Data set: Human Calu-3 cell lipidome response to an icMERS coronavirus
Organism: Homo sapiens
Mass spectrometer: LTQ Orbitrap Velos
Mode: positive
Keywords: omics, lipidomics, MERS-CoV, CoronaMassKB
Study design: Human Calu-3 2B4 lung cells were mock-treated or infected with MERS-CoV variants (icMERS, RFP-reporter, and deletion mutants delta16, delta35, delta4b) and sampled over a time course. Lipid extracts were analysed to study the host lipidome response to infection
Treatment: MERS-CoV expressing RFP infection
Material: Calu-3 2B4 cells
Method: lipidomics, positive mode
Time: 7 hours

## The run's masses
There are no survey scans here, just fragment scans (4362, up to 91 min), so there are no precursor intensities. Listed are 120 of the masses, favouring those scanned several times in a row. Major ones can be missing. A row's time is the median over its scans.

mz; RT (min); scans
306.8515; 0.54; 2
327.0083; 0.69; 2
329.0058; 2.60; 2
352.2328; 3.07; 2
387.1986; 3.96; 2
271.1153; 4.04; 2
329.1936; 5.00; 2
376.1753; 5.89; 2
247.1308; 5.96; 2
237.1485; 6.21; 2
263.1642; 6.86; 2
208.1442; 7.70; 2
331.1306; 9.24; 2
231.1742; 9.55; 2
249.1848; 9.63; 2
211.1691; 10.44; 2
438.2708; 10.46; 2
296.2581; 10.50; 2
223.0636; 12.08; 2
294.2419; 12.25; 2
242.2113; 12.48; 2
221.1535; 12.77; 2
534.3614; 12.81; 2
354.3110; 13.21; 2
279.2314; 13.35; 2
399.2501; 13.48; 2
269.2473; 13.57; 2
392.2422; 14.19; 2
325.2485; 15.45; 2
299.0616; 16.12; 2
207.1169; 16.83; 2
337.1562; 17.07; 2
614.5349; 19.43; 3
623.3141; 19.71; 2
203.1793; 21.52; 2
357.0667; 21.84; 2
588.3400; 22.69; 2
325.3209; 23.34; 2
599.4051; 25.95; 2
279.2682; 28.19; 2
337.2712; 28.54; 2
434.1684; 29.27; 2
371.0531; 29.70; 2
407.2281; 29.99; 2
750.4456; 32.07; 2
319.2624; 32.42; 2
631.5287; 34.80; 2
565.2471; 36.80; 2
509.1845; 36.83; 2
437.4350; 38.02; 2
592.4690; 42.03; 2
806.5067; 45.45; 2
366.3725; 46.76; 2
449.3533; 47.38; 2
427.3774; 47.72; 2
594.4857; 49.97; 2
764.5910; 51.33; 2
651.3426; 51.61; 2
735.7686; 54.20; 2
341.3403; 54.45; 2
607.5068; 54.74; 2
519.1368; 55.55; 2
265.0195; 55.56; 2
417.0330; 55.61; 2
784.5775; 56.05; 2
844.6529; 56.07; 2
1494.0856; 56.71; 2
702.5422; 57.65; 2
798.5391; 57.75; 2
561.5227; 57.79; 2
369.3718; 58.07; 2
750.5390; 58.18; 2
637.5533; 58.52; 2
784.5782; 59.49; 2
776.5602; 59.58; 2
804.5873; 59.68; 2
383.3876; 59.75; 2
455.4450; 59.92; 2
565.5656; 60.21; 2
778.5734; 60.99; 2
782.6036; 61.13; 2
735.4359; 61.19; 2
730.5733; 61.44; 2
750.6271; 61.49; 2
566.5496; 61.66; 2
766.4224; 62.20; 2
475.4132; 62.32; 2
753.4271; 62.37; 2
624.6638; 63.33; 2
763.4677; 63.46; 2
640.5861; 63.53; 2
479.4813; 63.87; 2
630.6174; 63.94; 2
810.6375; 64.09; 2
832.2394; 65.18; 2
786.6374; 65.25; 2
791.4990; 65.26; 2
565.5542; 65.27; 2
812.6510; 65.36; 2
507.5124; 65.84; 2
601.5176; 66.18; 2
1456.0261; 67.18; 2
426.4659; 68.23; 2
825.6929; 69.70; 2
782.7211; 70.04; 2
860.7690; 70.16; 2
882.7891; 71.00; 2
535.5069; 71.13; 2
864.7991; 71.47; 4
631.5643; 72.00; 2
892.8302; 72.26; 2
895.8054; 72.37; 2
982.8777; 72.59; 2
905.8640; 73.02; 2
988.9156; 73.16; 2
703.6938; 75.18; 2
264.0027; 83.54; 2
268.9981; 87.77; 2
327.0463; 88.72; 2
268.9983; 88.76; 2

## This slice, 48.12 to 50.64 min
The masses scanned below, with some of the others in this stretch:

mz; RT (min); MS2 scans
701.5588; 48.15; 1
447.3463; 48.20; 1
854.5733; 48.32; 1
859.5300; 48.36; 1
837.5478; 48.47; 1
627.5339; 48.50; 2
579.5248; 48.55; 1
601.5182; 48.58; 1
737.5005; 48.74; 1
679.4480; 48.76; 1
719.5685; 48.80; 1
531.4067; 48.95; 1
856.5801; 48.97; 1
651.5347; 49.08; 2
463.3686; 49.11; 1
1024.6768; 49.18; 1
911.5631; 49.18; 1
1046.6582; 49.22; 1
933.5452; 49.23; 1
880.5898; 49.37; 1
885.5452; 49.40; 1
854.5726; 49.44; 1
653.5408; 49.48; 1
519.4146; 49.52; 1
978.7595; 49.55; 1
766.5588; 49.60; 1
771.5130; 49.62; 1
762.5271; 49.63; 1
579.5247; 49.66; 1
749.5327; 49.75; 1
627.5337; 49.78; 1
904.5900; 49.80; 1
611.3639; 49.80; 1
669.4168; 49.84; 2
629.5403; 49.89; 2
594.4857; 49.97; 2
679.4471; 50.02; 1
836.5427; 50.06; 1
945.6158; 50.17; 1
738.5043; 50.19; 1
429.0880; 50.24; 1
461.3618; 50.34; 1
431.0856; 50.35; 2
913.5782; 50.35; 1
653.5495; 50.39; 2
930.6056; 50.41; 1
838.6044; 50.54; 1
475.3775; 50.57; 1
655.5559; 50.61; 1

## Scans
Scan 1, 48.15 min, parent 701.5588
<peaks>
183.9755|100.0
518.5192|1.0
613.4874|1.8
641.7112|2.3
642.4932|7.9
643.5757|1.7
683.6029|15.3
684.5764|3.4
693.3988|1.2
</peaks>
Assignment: Ion formula probably C39H78N2O6P+. A better scan would help confirm this.

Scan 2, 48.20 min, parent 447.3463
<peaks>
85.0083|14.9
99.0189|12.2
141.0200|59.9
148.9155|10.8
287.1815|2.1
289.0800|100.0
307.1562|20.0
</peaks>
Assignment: Ion formula probably C28H47O4+. A better scan would help confirm this. Much of the strong signal is not assigned to this ion.

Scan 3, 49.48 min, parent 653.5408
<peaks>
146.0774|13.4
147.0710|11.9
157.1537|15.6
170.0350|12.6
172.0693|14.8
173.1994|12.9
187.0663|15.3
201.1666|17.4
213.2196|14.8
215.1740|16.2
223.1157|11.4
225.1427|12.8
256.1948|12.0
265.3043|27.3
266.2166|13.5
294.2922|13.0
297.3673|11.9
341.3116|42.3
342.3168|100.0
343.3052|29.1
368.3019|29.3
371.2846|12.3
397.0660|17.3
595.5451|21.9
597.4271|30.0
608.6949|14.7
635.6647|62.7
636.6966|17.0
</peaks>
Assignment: Ion formula probably C43H71O4+. The selected precursor is its M+2 isotope peak.

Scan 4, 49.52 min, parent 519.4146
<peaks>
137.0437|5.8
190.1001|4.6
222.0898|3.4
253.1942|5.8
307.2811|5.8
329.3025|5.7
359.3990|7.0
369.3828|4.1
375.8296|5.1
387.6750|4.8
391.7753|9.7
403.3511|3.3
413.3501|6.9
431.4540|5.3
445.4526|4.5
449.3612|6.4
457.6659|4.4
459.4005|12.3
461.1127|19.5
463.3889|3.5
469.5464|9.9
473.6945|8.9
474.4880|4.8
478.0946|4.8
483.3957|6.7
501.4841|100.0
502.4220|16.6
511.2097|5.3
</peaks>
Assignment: Ion formula probably C31H55N2O4+. A better scan would help confirm this. Much of the strong signal is not assigned to this ion.

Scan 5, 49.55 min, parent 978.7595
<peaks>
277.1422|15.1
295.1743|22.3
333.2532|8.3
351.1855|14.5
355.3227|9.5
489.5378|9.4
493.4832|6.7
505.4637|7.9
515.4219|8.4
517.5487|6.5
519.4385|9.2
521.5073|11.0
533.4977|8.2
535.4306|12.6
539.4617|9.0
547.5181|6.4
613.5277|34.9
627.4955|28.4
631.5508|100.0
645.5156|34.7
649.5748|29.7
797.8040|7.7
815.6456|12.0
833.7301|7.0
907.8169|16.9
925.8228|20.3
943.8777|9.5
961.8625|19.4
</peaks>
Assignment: Ion formula probably C57H104NO11+. Likely class: Glycerolipids. A better scan would help confirm this.
Peak formulas, by exact mass:
  649.5748: C41H77O5+
  631.5508: C37H75O7+
  627.4955: C40H67O5+
  519.4385: C33H59O4+
  489.5378: C35H69+
  295.1743: C13H27O7+
  277.1422: C16H21O4+

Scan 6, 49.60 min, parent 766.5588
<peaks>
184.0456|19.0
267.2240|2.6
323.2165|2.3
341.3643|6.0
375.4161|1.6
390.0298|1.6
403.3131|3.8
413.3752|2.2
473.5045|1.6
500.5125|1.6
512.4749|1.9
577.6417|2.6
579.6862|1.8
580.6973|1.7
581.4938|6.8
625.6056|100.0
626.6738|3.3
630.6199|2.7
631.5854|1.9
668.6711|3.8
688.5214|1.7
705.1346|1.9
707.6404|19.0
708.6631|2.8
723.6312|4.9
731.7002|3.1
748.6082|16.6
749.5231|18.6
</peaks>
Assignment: Ion formula probably C40H81NO10P+. A better scan would help confirm this.

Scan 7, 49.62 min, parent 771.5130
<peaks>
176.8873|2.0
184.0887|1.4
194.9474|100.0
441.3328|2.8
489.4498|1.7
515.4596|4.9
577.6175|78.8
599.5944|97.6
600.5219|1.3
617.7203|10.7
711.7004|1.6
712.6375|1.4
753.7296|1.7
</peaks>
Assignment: Ion formula probably C42H76O10P+. A better scan would help confirm this. Much of the strong signal is not assigned to this ion.

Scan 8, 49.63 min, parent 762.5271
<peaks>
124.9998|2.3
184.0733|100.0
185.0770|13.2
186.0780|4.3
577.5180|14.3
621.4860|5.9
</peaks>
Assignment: C40H77NO10P+; most likely C40H76NO10P as [M+H]+. No structure assigned. Likely class: Glycerophospholipids.
Peak formulas, by exact mass:
  621.4860: C34H70O7P+
  577.5180: C37H69O4+
  184.0733: C5H15NO4P+

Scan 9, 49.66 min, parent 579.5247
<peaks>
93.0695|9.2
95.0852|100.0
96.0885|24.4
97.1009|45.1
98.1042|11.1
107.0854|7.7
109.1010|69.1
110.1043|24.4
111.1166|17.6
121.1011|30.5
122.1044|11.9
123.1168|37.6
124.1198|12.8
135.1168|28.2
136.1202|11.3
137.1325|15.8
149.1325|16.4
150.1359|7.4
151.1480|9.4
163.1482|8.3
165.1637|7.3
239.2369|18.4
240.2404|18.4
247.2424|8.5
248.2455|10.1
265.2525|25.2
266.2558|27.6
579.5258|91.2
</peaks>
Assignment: By mass alone: 165.1637 C12H21+, 163.1482 C12H19+, 151.1480 C11H19+, 149.1325 C11H17+, 137.1325 C10H17+, 135.1168 C10H15+, 123.1168 C9H15+, 121.1011 C9H13+, 111.1166 C8H15+, 109.1010 C8H13+, 107.0854 C8H11+, 97.1009 C7H13+, 95.0852 C7H11+, 93.0695 C7H9+. Ranked ion formulas (unconfirmed): C39H67N2O+ 0.09.

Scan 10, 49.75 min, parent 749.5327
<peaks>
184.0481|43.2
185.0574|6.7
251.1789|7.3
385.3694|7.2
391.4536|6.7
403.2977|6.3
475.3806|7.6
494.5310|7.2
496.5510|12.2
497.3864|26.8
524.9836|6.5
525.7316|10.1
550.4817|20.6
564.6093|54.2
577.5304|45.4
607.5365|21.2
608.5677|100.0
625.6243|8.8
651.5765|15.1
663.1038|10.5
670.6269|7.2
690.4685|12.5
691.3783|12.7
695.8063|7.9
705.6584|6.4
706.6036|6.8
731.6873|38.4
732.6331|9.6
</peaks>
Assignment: Ion formula probably C40H78O10P+. A better scan would help confirm this.

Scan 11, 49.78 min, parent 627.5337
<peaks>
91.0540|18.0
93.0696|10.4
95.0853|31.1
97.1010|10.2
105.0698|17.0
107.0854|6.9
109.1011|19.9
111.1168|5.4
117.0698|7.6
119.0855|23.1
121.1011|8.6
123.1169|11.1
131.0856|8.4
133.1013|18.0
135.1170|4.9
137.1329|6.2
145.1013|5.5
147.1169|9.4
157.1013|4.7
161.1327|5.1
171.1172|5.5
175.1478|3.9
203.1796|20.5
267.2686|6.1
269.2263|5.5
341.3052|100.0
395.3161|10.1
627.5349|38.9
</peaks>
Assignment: Ion formula probably C41H71O4+.
Peak formulas, by exact mass:
  627.5349: C41H71O4+ (precursor)
  395.3161: C24H43O4+
  341.3052: C21H41O3+
  269.2263: C20H29+
  267.2686: C18H35O+
  203.1796: C15H23+
  171.1172: C13H15+
  161.1327: C12H17+
  157.1013: C12H13+
  147.1169: C11H15+
  145.1013: C11H13+
  137.1329: C10H17+
  135.1170: C10H15+
  133.1013: C10H13+
  131.0856: C10H11+
  123.1169: C9H15+
  121.1011: C9H13+
  119.0855: C9H11+
  117.0698: C9H9+
  111.1168: C8H15+
  109.1011: C8H13+
  107.0854: C8H11+
  105.0698: C8H9+
  97.1010: C7H13+
  95.0853: C7H11+
  93.0696: C7H9+
  91.0540: C7H7+

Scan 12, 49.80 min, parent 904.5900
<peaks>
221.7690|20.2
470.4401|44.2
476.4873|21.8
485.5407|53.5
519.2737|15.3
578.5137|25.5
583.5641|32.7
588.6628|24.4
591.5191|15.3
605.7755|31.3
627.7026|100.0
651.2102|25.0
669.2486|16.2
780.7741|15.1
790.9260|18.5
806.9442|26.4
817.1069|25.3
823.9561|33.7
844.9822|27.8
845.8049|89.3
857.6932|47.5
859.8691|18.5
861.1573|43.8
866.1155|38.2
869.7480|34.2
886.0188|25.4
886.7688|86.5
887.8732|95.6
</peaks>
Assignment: Ion formula probably C47H87NO13P+. Much of the strong signal is not assigned to this ion.

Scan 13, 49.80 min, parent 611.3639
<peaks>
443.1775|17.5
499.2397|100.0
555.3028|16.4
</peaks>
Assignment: Ion formula probably C40H52O3P+.
Ranked candidates for C40H51O3P [M+H]+:
  CC(C)(C)c1ccc(OP(Oc2ccc(-c3ccccc3)cc2)Oc2ccc(C(C)(C)C)cc2C(C)(C)C)c(C(C)(C)C)c1 (in silico), p=0.10
  none of these, p=0.90
Peak formulas, by exact mass:
  555.3028: C36H44O3P+ loss of C4H8
  499.2397: C32H36O3P+
  443.1775: C28H28O3P+

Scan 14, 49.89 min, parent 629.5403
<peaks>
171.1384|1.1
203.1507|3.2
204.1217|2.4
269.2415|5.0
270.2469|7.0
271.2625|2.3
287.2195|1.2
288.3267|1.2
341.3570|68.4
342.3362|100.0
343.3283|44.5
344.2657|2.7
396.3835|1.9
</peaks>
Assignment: Ion formula probably C41H71O4+. The selected precursor is its M+2 isotope peak.

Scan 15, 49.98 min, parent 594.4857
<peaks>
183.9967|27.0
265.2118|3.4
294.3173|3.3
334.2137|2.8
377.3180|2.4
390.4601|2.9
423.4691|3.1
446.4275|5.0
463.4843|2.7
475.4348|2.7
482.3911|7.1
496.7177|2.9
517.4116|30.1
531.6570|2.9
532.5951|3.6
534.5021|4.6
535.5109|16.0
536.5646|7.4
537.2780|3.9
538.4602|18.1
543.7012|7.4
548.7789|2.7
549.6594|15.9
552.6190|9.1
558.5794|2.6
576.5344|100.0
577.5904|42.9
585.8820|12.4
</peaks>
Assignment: The ion is C32H69NO6P+. A better scan would help confirm this. Much of the strong signal is not assigned to this ion.

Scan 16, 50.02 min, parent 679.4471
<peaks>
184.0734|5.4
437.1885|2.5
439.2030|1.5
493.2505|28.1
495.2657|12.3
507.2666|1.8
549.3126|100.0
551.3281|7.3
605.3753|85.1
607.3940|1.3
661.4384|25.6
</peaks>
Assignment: Losses from the precursor: H2O to 661.4384. Ranked ion formulas (unconfirmed): C42H64O5P+ 0.46; C32H63N4O11+ 0.11.

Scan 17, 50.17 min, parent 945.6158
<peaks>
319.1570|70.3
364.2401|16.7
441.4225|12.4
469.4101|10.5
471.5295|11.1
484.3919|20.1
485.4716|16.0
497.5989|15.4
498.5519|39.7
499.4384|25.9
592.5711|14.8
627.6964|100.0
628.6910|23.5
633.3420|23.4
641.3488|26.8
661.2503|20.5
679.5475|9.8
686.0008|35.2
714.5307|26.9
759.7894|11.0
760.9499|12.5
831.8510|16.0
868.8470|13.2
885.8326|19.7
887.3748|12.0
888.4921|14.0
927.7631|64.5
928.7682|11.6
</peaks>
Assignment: Ion formula probably C49H90N2O13P+. This ion alone may not settle the call. Much of the strong signal is not assigned to this ion.

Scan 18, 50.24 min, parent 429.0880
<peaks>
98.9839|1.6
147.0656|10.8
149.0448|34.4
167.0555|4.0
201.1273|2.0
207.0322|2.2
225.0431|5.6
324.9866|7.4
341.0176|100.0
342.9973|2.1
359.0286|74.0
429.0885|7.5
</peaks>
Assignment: Likely siloxane background ion.

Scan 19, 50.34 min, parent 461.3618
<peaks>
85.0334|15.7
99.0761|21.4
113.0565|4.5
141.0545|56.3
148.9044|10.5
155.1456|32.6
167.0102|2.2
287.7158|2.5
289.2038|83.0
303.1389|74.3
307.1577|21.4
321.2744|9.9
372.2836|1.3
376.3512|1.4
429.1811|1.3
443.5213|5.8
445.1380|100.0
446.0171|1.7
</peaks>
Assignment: The ion is C29H49O4+. A better scan would help confirm this. Much of the strong signal is not assigned to this ion.

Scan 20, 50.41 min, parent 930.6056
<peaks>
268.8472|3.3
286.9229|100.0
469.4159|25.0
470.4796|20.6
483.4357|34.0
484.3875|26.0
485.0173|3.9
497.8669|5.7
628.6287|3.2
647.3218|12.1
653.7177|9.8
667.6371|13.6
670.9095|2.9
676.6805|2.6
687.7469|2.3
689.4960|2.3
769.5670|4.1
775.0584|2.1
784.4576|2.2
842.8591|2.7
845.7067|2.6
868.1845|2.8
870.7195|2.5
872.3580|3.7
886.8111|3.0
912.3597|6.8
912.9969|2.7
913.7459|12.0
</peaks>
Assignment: Ion formula probably C49H89NO13P+. A better scan would help confirm this. Much of the strong signal is not assigned to this ion.

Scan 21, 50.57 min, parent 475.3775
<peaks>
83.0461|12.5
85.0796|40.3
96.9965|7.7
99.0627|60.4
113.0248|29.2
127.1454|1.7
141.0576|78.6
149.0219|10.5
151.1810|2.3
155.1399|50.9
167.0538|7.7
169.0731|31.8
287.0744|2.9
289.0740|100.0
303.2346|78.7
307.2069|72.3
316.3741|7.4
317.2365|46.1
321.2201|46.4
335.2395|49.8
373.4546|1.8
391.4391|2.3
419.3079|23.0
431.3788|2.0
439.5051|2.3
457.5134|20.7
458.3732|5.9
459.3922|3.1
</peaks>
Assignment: The ion is C30H51O4+. A better scan would help confirm this. Much of the strong signal is not assigned to this ion.

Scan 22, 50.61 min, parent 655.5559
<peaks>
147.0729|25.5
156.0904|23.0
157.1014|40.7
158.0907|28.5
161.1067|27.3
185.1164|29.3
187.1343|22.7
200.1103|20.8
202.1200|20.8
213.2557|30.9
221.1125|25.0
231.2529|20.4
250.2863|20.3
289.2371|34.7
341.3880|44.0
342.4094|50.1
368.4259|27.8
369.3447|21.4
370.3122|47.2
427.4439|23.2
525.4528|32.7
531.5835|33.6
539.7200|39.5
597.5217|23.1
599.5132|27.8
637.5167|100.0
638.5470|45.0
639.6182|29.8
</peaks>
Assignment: Ion formula probably C43H73O4+. The selected precursor is its M+2 isotope peak.

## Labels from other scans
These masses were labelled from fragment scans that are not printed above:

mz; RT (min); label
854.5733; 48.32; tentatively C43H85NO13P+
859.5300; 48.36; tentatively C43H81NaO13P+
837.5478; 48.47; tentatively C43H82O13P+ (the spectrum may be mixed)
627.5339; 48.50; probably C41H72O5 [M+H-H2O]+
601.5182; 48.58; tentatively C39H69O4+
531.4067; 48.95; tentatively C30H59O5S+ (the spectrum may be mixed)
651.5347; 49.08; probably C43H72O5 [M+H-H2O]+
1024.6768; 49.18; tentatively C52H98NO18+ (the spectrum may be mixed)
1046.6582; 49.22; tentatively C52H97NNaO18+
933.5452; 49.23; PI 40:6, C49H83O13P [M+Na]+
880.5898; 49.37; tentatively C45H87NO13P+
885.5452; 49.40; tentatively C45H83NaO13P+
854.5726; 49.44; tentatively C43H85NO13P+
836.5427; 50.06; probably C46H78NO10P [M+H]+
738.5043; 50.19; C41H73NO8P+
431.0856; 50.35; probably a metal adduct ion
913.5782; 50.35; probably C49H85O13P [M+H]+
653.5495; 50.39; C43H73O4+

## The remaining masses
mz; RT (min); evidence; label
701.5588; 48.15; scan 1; tentatively C39H78N2O6P+
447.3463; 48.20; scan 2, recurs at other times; tentatively C28H47O4+ (the spectrum may be mixed) (perhaps background, or a peak's tail)
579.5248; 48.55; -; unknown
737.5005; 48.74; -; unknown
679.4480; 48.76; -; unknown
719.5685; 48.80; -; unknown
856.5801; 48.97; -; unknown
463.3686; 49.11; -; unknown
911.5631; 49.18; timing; probably [M+H]+ of the molecule that gives 933.5452 (PI 40:6)
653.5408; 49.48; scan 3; perhaps an isotope peak of C43H71O4+
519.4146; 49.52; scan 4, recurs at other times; tentatively C31H55N2O4+ (the spectrum may be mixed) (perhaps background, or a peak's tail)
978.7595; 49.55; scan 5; tentatively C57H104NO11+
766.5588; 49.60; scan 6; tentatively C40H81NO10P+
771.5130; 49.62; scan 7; tentatively C42H76O10P+ (the spectrum may be mixed)
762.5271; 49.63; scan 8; probably C40H76NO10P [M+H]+
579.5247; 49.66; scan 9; unknown
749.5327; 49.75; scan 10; tentatively C40H78O10P+
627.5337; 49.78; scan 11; tentatively C41H71O4+
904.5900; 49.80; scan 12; tentatively C47H87NO13P+ (the spectrum may be mixed)
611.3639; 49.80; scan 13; tentatively C40H52O3P+
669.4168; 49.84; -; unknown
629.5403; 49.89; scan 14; perhaps an isotope peak of C41H71O4+
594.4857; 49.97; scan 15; probably C32H69NO6P+ (the spectrum may be mixed)
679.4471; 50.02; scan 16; unknown
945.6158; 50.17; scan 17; tentatively C49H90N2O13P+ (the spectrum may be mixed)
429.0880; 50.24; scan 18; probably a siloxane background ion
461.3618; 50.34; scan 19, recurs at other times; probably C29H49O4+ (the spectrum may be mixed) (perhaps background, or a peak's tail)
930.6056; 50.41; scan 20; tentatively C49H89NO13P+ (the spectrum may be mixed)
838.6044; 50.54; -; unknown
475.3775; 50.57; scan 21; probably C30H51O4+ (the spectrum may be mixed)
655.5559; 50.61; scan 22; perhaps an isotope peak of C43H73O4+

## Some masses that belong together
- At 49.23 min, 2 masses probably come from one molecule, PI 40:6 (C49H83O13P): 933.5452 [M+Na]+ and 911.5631 [M+H]+.